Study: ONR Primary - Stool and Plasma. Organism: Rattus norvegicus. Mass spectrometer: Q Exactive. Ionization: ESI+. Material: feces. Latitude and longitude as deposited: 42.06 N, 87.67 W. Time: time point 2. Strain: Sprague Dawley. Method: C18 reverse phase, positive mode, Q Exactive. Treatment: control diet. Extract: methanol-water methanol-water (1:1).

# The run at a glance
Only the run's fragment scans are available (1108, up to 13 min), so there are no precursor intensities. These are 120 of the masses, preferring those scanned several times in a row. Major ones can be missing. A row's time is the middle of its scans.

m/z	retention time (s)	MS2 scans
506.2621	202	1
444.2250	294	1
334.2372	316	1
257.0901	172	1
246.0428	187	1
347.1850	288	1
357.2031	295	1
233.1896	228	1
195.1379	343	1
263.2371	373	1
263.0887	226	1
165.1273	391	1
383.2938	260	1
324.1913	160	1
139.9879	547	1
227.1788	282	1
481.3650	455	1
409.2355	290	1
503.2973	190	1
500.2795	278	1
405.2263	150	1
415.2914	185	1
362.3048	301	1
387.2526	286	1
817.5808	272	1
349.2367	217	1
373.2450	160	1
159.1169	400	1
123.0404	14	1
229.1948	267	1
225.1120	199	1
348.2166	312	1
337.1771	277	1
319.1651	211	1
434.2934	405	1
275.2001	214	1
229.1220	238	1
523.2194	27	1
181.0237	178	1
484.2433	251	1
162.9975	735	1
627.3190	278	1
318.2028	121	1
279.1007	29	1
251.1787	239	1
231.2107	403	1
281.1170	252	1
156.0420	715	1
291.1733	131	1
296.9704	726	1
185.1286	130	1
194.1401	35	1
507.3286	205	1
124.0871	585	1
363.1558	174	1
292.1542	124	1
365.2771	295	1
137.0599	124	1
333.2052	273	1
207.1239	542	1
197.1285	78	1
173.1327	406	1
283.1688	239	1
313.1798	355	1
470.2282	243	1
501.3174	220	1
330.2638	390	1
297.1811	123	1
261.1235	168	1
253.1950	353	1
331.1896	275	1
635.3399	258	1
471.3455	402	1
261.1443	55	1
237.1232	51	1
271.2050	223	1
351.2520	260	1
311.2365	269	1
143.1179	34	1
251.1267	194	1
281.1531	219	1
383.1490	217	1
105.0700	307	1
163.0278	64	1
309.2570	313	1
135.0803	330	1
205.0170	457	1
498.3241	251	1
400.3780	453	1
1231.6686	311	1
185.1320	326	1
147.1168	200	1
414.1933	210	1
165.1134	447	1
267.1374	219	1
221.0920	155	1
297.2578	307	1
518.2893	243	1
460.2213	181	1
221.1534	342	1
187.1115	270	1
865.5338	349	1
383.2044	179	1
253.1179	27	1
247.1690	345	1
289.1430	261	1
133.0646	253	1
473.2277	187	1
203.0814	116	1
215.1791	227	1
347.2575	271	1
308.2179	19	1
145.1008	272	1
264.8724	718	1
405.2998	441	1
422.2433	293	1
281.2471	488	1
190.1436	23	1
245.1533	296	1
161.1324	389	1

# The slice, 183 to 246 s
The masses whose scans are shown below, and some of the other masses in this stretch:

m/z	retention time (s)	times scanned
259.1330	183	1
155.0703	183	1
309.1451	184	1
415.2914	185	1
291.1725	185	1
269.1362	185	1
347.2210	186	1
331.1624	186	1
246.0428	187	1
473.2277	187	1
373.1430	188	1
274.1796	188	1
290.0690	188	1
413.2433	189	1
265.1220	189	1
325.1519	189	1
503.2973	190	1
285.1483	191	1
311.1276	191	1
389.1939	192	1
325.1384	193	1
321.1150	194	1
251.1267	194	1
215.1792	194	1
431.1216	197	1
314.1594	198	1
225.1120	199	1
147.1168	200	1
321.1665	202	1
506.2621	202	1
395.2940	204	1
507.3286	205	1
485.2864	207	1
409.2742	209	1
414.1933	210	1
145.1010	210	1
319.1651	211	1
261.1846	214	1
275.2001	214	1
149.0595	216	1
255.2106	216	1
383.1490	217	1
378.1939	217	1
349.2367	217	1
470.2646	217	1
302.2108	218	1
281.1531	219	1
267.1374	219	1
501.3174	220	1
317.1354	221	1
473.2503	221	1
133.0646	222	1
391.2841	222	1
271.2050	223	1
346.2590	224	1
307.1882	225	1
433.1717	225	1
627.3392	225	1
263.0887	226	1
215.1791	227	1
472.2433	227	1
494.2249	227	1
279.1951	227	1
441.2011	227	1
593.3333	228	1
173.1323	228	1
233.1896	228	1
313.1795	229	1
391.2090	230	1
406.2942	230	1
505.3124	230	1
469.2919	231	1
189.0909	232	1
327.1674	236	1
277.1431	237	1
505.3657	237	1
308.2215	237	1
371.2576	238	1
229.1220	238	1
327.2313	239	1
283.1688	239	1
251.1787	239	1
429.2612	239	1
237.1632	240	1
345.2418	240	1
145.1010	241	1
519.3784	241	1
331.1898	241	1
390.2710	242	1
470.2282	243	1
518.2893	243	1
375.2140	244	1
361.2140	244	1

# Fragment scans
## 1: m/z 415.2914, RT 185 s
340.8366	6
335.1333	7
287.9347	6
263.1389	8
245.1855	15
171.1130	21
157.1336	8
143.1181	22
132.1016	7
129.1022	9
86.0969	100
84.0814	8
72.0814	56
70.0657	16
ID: [M+H]+ of C20H38N4O5; a weak lead is CC(C)CC(NC(=O)C(CC(C)C)NC(=O)C(NC(=O)C(C)N)C(C)C)C(=O)O or something close to it.
Peaks: 70.0657 C4H8N+; 72.0814 C4H10N+; 84.0814 C5H10N+; 86.0969 C5H12N+; 129.1022 C6H13N2O+; 132.1016 C6H14NO2+; 143.1181 C7H15N2O+; 157.1336 C8H17N2O+; 171.1130 C8H15N2O2+; 245.1855 C12H25N2O3+ (loss of C8H14N2O2)

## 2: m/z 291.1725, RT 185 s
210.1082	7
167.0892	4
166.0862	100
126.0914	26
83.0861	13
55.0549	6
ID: Tentative composition C19H24NaO+. Another ion of the same compound would help confirm this. Some main peaks are unassigned, so the spectrum may be mixed.

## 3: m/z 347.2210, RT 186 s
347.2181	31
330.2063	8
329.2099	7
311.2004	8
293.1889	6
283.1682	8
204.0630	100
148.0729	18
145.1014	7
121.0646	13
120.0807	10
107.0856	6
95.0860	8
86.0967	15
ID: By mass alone: 145.1014 C11H13+, 121.0646 C8H9O+, 120.0807 C8H10N+, 107.0856 C8H11+, 95.0860 C7H11+, 86.0967 C5H12N+.

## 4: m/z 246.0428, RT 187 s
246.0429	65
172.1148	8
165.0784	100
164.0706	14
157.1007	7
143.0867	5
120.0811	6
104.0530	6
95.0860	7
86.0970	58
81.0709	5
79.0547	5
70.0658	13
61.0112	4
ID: Tentative formulas, best first: C9H12NO5S+ 0.88. Top candidate: [M+H]+ of C9H11NO5S. Under C9H12NO5S+: fragment formulas: 164.0706 C9H10NO2+, 120.0811 C8H10N+, 95.0860 C7H11+, 81.0709 C6H9+, 79.0547 C6H7+, 70.0658 C4H8N+, 61.0112 C2H5S+.

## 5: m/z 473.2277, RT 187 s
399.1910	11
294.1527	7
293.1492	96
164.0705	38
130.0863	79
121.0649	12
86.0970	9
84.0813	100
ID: Tentative formulas, best first: C25H33N2O7+ 0.57. Under C25H33N2O7+: fragments: 399.1910 C22H27N2O5+, 293.1492 C15H21N2O4+, 164.0705 C9H10NO2+, 130.0863 C6H12NO2+, 121.0649 C8H9O+, 86.0970 C5H12N+, 84.0813 C5H10N+.

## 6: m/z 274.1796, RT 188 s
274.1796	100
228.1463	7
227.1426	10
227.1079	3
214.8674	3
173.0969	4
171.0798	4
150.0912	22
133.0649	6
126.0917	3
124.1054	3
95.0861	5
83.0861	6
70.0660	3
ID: Tentative composition C17H24NO2+.
Peaks: 70.0660 C4H8N+; 83.0861 C6H11+ (loss of C11H13NO2); 95.0861 C7H11+ (loss of C10H13NO2); 126.0917 C7H12NO+ (loss of C10H12O); 133.0649 C9H9O+ (loss of C8H15NO); 150.0912 C9H12NO+ (loss of C8H12O); 171.0798 C12H11O+ (loss of C5H13NO); 173.0969 C12H13O+ (loss of C5H11NO); 227.1426 C16H19O+ (loss of CH5NO); 274.1796 C17H24NO2+ (precursor)

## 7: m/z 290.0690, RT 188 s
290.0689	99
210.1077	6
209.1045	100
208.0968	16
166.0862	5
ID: Tentative formulas, best first: C11H16NO6S+ 0.80. Top candidate: [M+H]+ of C11H15NO6S. Under C11H16NO6S+: assigned product ions: 208.0968 C11H14NO3+, 166.0862 C9H12NO2+.

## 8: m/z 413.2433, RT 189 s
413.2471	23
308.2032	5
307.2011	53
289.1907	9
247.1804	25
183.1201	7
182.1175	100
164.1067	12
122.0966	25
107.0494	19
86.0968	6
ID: Tentative composition C24H33N2O4+.
Peaks: 86.0968 C5H12N+; 107.0494 C7H7O+; 122.0966 C8H12N+; 164.1067 C10H14NO+; 182.1175 C10H16NO2+; 247.1804 C15H23N2O+ (loss of C9H10O3); 289.1907 C17H25N2O2+ (loss of C7H8O2); 307.2011 C17H27N2O3+ (loss of C7H6O); 413.2471 C24H33N2O4+ (precursor)

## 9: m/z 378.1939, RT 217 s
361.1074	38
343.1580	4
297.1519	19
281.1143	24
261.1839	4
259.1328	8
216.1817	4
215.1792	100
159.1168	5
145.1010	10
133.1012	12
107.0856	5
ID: By mass alone: 145.1010 C11H13+, 133.1012 C10H13+, 107.0856 C8H11+.

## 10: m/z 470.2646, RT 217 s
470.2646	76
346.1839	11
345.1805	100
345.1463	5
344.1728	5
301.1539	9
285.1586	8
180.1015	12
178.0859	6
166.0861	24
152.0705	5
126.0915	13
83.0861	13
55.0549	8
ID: Tentative composition C26H36N3O5+. May be an in-source fragment.
Peaks: 55.0549 C4H7+; 83.0861 C6H11+; 126.0915 C7H12NO+; 152.0705 C8H10NO2+; 166.0861 C9H12NO2+; 178.0859 C10H12NO2+; 180.1015 C10H14NO2+; 301.1539 C17H21N2O3+ (loss of C9H15NO2); 345.1805 C19H25N2O4+ (loss of C7H11NO); 470.2646 C26H36N3O5+ (precursor)

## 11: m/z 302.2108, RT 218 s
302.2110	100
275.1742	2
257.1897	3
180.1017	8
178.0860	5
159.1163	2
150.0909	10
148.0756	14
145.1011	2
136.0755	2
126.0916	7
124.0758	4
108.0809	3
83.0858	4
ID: Ion C19H28NO2+, likely [M+H]+ of C19H27NO2; structure open.
Peaks: 83.0858 C6H11+; 108.0809 C7H10N+ (loss of C12H18O2); 124.0758 C7H10NO+ (loss of C12H18O); 126.0916 C7H12NO+ (loss of C12H16O); 136.0755 C8H10NO+ (loss of C11H18O); 145.1011 C11H13+ (loss of C8H15NO2); 148.0756 C9H10NO+ (loss of C10H18O); 150.0909 C9H12NO+ (loss of C10H16O); 159.1163 C12H15+ (loss of C7H13NO2); 178.0860 C10H12NO2+ (loss of C9H16); 180.1017 C10H14NO2+ (loss of C9H14); 257.1897 C18H25O+ (loss of CH3NO); 302.2110 C19H28NO2+ (precursor)

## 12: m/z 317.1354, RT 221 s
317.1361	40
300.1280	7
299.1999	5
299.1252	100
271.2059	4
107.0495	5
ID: Ion C16H22NaO5+, likely [M+Na]+ of C16H22O5; structure open.
Peaks: 107.0495 C7H7O+; 299.1252 C16H20NaO4+ (loss of H2O); 317.1361 C16H22NaO5+ (precursor)

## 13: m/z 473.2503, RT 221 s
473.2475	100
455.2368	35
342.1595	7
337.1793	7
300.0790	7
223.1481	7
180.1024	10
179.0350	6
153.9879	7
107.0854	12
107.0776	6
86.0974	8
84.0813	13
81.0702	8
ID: By mass alone: 107.0854 C8H11+, 84.0813 C5H10N+, 81.0702 C6H9+. Possible markers: 84.0813 (lysine or pipecolate immonium).

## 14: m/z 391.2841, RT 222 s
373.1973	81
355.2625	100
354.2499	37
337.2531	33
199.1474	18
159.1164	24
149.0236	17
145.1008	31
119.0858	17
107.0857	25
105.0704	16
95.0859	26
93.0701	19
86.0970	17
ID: Neutral losses: 2 H2O to 355.2625, 3 H2O to 337.2531. By mass alone: 159.1164 C12H15+, 145.1008 C11H13+, 119.0858 C9H11+, 107.0857 C8H11+, 105.0704 C8H9+, 95.0859 C7H11+, 93.0701 C7H9+, 86.0970 C5H12N+. Possible markers: 86.0970 (leucine or isoleucine immonium).

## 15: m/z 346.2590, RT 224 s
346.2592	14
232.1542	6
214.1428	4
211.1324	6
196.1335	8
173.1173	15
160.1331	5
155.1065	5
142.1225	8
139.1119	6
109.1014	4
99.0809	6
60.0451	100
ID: By mass alone: 173.1173 C9H17O3+, 160.1331 C8H18NO2+, 155.1065 C9H15O2+, 142.1225 C8H16NO+, 139.1119 C9H15O+, 99.0809 C6H11O+.

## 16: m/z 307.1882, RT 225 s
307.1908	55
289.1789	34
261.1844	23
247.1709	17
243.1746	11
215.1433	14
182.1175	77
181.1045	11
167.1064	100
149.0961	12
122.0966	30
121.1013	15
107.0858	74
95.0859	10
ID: Tentative composition C18H27O4+.
Peaks: 95.0859 C7H11+; 107.0858 C8H11+; 121.1013 C9H13+ (loss of C9H14O4); 149.0961 C10H13O+ (loss of C8H14O3); 167.1064 C10H15O2+ (loss of C8H12O2); 215.1433 C15H19O+ (loss of C3H8O3); 243.1746 C17H23O+ (loss of CH2O2 + H2O); 261.1844 C17H25O2+ (loss of CH2O2); 289.1789 C18H25O3+ (loss of H2O); 307.1908 C18H27O4+ (precursor)

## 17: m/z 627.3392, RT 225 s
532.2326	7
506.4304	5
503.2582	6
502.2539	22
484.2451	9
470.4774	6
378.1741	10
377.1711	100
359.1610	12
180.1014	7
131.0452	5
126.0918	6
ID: Tentative composition C33H47N4O8+.
Peaks: 126.0918 C7H12NO+; 131.0452 C4H7N2O3+; 180.1014 C10H14NO2+; 359.1610 C19H23N2O5+; 377.1711 C19H25N2O6+; 484.2451 C26H34N3O6+ (loss of C7H13NO2); 502.2539 C26H36N3O7+ (loss of C7H11NO)

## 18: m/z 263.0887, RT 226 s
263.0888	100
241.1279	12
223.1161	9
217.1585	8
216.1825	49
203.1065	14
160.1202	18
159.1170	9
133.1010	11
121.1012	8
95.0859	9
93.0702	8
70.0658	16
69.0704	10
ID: By mass alone: 133.1010 C10H13+, 121.1012 C9H13+, 95.0859 C7H11+, 93.0702 C7H9+, 70.0658 C4H8N+, 69.0704 C5H9+. Possible markers: 70.0658 (proline immonium).

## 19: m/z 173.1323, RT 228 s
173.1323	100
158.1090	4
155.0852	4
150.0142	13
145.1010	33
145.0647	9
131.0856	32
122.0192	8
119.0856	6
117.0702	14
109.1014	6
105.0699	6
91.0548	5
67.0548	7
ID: Neutral losses: C2H4 to 145.1010, C3H6 to 131.0856, C4H8 to 117.0702, C5H8 to 105.0699. By mass alone: 145.1010 C11H13+, 131.0856 C10H11+, 119.0856 C9H11+, 117.0702 C9H9+, 109.1014 C8H13+, 105.0699 C8H9+, 91.0548 C7H7+, 67.0548 C5H7+.

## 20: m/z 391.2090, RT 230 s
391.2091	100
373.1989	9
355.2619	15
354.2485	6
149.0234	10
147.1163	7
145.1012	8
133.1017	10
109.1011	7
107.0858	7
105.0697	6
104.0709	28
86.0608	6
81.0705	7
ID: Tentative composition C20H32NaO6+.
Peaks: 81.0705 C6H9+; 105.0697 C8H9+; 107.0858 C8H11+; 109.1011 C8H13+; 133.1017 C10H13+; 145.1012 C11H13+; 147.1163 C11H15+; 149.0234 C8H5O3+; 373.1989 C20H30NaO5+ (loss of H2O); 391.2091 C20H32NaO6+ (precursor)

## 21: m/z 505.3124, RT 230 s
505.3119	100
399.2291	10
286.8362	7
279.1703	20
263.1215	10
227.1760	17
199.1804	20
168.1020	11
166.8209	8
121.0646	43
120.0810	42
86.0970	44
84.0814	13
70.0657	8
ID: By mass alone: 121.0646 C8H9O+, 120.0810 C8H10N+, 86.0970 C5H12N+, 84.0814 C5H10N+, 70.0657 C4H8N+. Possible markers: 120.0810 (phenylalanine immonium), 86.0970 (leucine or isoleucine immonium), 84.0814 (lysine or pipecolate immonium).

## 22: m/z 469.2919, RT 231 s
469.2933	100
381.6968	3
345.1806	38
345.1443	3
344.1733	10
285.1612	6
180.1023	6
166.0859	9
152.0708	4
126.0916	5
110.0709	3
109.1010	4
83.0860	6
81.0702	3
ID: Ion formula C27H42NaO5+; adduct and structure open. Another ion of the same compound would help confirm this.

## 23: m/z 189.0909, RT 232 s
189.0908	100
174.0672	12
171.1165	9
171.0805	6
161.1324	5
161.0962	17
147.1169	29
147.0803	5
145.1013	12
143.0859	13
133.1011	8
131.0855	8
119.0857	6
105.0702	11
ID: Ion formula C12H13O2+; adduct and structure open.
Peaks: 105.0702 C8H9+ (loss of C4H4O2); 119.0857 C9H11+ (loss of C3H2O2); 131.0855 C10H11+ (loss of C2H2O2); 133.1011 C10H13+ (loss of C2O2); 143.0859 C11H11+ (loss of CH2O2); 145.1013 C11H13+ (loss of CO2); 147.0803 C10H11O+ (loss of C2H2O); 161.0962 C11H13O+ (loss of CO); 171.0805 C12H11O+ (loss of H2O); 174.0672 C11H10O2+•; 189.0908 C12H13O2+ (precursor)

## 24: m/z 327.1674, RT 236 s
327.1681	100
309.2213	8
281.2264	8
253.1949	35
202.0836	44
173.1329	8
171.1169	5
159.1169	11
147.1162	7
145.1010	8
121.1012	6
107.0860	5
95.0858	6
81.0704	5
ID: Tentative composition C17H24N2NaO3+. A better scan would help confirm this.
Peaks: 81.0704 C6H9+; 95.0858 C7H11+; 107.0860 C8H11+; 121.1012 C9H13+; 145.1010 C11H13+ (loss of C6H11N2NaO3); 147.1162 C11H15+ (loss of C6H9N2NaO3); 159.1169 C12H15+ (loss of C5H9N2NaO3); 171.1169 C13H15+ (loss of C4H9N2NaO3); 173.1329 C13H17+ (loss of C4H7N2NaO3); 202.0836 C10H13NNaO2+ (loss of C7H11NO); 327.1681 C17H24N2NaO3+ (precursor)

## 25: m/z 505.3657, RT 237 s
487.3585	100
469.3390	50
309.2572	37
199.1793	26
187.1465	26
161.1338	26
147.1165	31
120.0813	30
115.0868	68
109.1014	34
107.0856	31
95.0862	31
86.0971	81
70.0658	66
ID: Tentative formulas, best first: C26H53N2O5S+ 0.30. By mass alone: 147.1165 C11H15+, 120.0813 C8H10N+, 115.0868 C5H11N2O+, 109.1014 C8H13+, 107.0856 C8H11+, 95.0862 C7H11+, 86.0971 C5H12N+, 70.0658 C4H8N+. Possible markers: 120.0813 (phenylalanine immonium), 86.0971 (leucine or isoleucine immonium), 70.0658 (proline immonium).

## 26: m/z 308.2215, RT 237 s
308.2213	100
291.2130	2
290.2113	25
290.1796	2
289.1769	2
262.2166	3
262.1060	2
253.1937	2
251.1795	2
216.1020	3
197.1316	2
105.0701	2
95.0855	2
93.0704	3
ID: Ion C18H30NO3+, likely [M+H]+ of C18H29NO3; structure open.
Chance of each structure for C18H29NO3 [M+H]+: O=C(O)CC1(CN2CC3(CCCCC3)CC2=O)CCCCC1 0.09; CC12CCC(O)C=C1CC(O)C1C2NCC2(C)C(O)CCC12 0.04; something else 0.87
Peaks: 93.0704 C7H9+; 95.0855 C7H11+; 105.0701 C8H9+; 262.2166 C17H28NO+ (loss of CH2O2); 290.2113 C18H28NO2+ (loss of H2O); 308.2213 C18H30NO3+ (precursor)

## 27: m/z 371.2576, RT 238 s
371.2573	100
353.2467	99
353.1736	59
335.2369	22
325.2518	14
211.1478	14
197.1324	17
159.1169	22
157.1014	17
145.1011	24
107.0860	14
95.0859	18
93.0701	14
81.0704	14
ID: Ion C24H35O3+, likely [M+H-2H2O]+ of C24H38O5; structure open. Likely class: Steroids and steroid derivatives.
Chance of each structure for C24H38O5 [M+H-2H2O]+: CC(CCC(=O)O)C1CCC2C3C(=CC(O)C12C)C1(C)CCC(O)CC1CC3O 0.08; CC(CCC(=O)O)C1CCC2C3C(=O)C(O)C4CC(O)CCC4(C)C3CCC12C 0.06; CC(CCC(=O)O)C1CCC2C3C(O)CC4CC(O)CCC4(C)C3C(=O)CC12C 0.04; something else 0.82
Peaks: 81.0704 C6H9+; 93.0701 C7H9+; 95.0859 C7H11+; 107.0860 C8H11+; 145.1011 C11H13+; 157.1014 C12H13+; 159.1169 C12H15+; 197.1324 C15H17+ (loss of C9H18O3); 211.1478 C16H19+ (loss of C8H16O3); 325.2518 C23H33O+ (loss of CH2O2); 335.2369 C24H31O+ (loss of 2 H2O); 353.2467 C24H33O2+ (loss of H2O); 371.2573 C24H35O3+ (precursor)

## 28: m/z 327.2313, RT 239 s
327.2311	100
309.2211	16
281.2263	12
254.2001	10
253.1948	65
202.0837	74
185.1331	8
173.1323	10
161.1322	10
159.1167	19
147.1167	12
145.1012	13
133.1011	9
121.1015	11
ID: Ion formula C22H31O2+; adduct and structure open.
Peaks: 121.1015 C9H13+; 133.1011 C10H13+ (loss of C12H18O2); 145.1012 C11H13+ (loss of C11H18O2); 147.1167 C11H15+ (loss of C11H16O2); 159.1167 C12H15+ (loss of C10H16O2); 161.1322 C12H17+ (loss of C10H14O2); 173.1323 C13H17+ (loss of C9H14O2); 185.1331 C14H17+ (loss of C8H14O2); 253.1948 C19H25+ (loss of C3H6O2); 281.2263 C21H29+ (loss of CH2O2); 309.2211 C22H29O+ (loss of H2O); 327.2311 C22H31O2+ (precursor)

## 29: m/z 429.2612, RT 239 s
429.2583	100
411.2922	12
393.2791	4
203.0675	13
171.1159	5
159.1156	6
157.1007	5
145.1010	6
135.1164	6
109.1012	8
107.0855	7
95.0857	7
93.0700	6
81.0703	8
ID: By mass alone: 157.1007 C12H13+, 145.1010 C11H13+, 135.1164 C10H15+, 109.1012 C8H13+, 107.0855 C8H11+, 95.0857 C7H11+, 93.0700 C7H9+, 81.0703 C6H9+.

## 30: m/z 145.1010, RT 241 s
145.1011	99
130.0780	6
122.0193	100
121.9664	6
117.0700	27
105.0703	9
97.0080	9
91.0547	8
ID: Ion formula C11H13+; adduct and structure open.

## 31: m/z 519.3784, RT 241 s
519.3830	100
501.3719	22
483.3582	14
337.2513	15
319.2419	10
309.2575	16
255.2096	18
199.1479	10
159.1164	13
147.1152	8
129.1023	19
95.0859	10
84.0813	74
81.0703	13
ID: Neutral losses: 2 H2O to 483.3582. By mass alone: 159.1164 C12H15+, 129.1023 C6H13N2O+, 95.0859 C7H11+, 84.0813 C5H10N+, 81.0703 C6H9+. Possible markers: 84.0813 (lysine or pipecolate immonium).

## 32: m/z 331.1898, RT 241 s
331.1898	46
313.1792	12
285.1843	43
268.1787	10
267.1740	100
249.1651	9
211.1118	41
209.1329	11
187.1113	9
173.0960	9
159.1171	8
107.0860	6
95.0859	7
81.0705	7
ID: [M+H]+ of C20H26O4; a weak lead is 15-Hydroxy-7-oxodehydroabietic acid, CC(C)(O)c1ccc2c(c1)C(=O)CC1C(C)(C(=O)O)CCCC21C or something close to it.
Chance of each structure for C20H26O4 [M+H]+: 15-Hydroxy-7-oxodehydroabietic acid, CC(C)(O)c1ccc2c(c1)C(=O)CC1C(C)(C(=O)O)CCCC21C 0.24; C=C(CO)c1ccc2c(c1)C(O)CC1C(C)(C(=O)O)CCCC21C 0.12; something else 0.64
Peaks: 81.0705 C6H9+; 95.0859 C7H11+; 107.0860 C8H11+; 159.1171 C12H15+ (loss of C8H12O4); 173.0960 C12H13O+ (loss of C8H14O3); 187.1113 C13H15O+ (loss of C7H12O3); 209.1329 C16H17+ (loss of C4H10O4); 211.1118 C15H15O+ (loss of C5H12O3); 267.1740 C19H23O+ (loss of CH2O2 + H2O); 285.1843 C19H25O2+ (loss of CH2O2); 313.1792 C20H25O3+ (loss of H2O); 331.1898 C20H27O4+ (precursor)

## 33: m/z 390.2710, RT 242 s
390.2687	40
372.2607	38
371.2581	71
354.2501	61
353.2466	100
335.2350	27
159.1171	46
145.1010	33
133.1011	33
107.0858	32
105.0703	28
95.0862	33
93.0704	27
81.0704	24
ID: Tentative composition C24H37O4+. Likely class: Steroids and steroid derivatives. The selected precursor is its M+1 isotope peak.

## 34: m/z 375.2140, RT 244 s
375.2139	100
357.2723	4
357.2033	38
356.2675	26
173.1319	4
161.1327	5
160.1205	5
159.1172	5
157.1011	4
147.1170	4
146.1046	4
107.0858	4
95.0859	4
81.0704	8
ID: Ion C20H32NaO5+, likely [M+Na]+ of C20H32O5; structure open.
Chance of each structure for C20H32O5 [M+Na]+: CC12CCC3C(CC(O)C4(O)CC(O)CCC34C)C1CCC2C(=O)O 0.06; CC12CCC(O)CC1CCC1C2CC(O)C2(C)C(C(=O)O)CCC12O 0.04; something else 0.90
Peaks: 81.0704 C6H9+; 95.0859 C7H11+; 107.0858 C8H11+; 147.1170 C11H15+; 157.1011 C12H13+; 159.1172 C12H15+; 161.1327 C12H17+; 173.1319 C13H17+; 357.2033 C20H30NaO4+ (loss of H2O); 375.2139 C20H32NaO5+ (precursor)

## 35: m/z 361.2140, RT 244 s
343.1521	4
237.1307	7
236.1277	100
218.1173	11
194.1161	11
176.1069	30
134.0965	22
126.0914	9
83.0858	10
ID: Tentative composition C23H30NaO2+. Another ion of the same compound would help confirm this. Some main peaks are unassigned, so the spectrum may be mixed.

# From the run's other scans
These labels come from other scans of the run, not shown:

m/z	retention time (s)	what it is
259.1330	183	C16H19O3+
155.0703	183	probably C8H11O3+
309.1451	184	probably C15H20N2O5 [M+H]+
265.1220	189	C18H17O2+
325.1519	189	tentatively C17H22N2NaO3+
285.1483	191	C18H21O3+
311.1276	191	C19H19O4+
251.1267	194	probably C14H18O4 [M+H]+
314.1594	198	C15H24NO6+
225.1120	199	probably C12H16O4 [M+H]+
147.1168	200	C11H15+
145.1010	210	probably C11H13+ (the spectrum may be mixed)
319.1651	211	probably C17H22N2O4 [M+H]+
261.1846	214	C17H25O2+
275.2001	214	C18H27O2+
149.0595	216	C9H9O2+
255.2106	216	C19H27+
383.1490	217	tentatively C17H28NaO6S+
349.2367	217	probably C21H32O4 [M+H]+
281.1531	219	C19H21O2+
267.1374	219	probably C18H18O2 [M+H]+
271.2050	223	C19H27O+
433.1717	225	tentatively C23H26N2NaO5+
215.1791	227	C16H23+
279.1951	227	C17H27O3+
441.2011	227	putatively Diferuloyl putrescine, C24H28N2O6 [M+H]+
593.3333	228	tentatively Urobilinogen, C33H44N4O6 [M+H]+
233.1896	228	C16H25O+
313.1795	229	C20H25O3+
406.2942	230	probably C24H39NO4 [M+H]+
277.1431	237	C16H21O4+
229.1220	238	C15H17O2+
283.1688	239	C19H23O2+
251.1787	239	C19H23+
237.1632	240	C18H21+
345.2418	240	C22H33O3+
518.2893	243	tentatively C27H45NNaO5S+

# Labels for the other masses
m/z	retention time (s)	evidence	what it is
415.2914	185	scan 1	tentatively CC(C)CC(NC(=O)C(CC(C)C)NC(=O)C(NC(=O)C(C)N)C(C)C)C(=O)O or an isomer, C20H38N4O5 [M+H]+
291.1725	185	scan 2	tentatively C19H24NaO+ (the spectrum may be mixed)
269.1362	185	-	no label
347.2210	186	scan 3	no label
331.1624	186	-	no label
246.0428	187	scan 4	no label
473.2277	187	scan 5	no label
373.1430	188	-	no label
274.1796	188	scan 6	tentatively C17H24NO2+
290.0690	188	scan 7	no label
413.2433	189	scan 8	tentatively C24H33N2O4+
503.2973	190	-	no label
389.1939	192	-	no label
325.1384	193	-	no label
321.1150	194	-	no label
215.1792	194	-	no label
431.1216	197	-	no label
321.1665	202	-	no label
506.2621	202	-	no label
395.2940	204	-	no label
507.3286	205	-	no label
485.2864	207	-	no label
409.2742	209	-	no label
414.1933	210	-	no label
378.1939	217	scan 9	no label
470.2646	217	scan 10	tentatively C26H36N3O5+
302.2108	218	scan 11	probably C19H27NO2 [M+H]+
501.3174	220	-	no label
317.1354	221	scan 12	probably C16H22O5 [M+Na]+
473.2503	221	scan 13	no label
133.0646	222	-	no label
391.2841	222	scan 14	no label
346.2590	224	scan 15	no label
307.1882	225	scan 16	tentatively C18H27O4+
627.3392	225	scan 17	tentatively C33H47N4O8+
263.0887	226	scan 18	no label
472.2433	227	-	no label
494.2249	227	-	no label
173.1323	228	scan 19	no label
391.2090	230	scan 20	tentatively C20H32NaO6+
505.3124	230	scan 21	no label
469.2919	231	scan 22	probably C27H42NaO5+
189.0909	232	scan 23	C12H13O2+
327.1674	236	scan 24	tentatively C17H24N2NaO3+
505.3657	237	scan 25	no label
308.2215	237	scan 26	probably C18H29NO3 [M+H]+
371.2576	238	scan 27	probably C24H38O5 [M+H-2H2O]+
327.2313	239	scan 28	C22H31O2+
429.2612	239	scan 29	no label
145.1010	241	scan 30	probably C11H13+
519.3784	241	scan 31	no label
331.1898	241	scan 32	tentatively 15-Hydroxy-7-oxodehydroabietic acid or an isomer, C20H26O4 [M+H]+
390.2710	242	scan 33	perhaps an isotope peak of C24H37O4+
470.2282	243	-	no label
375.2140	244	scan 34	probably C20H32O5 [M+Na]+
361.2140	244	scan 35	tentatively C23H30NaO2+ (the spectrum may be mixed)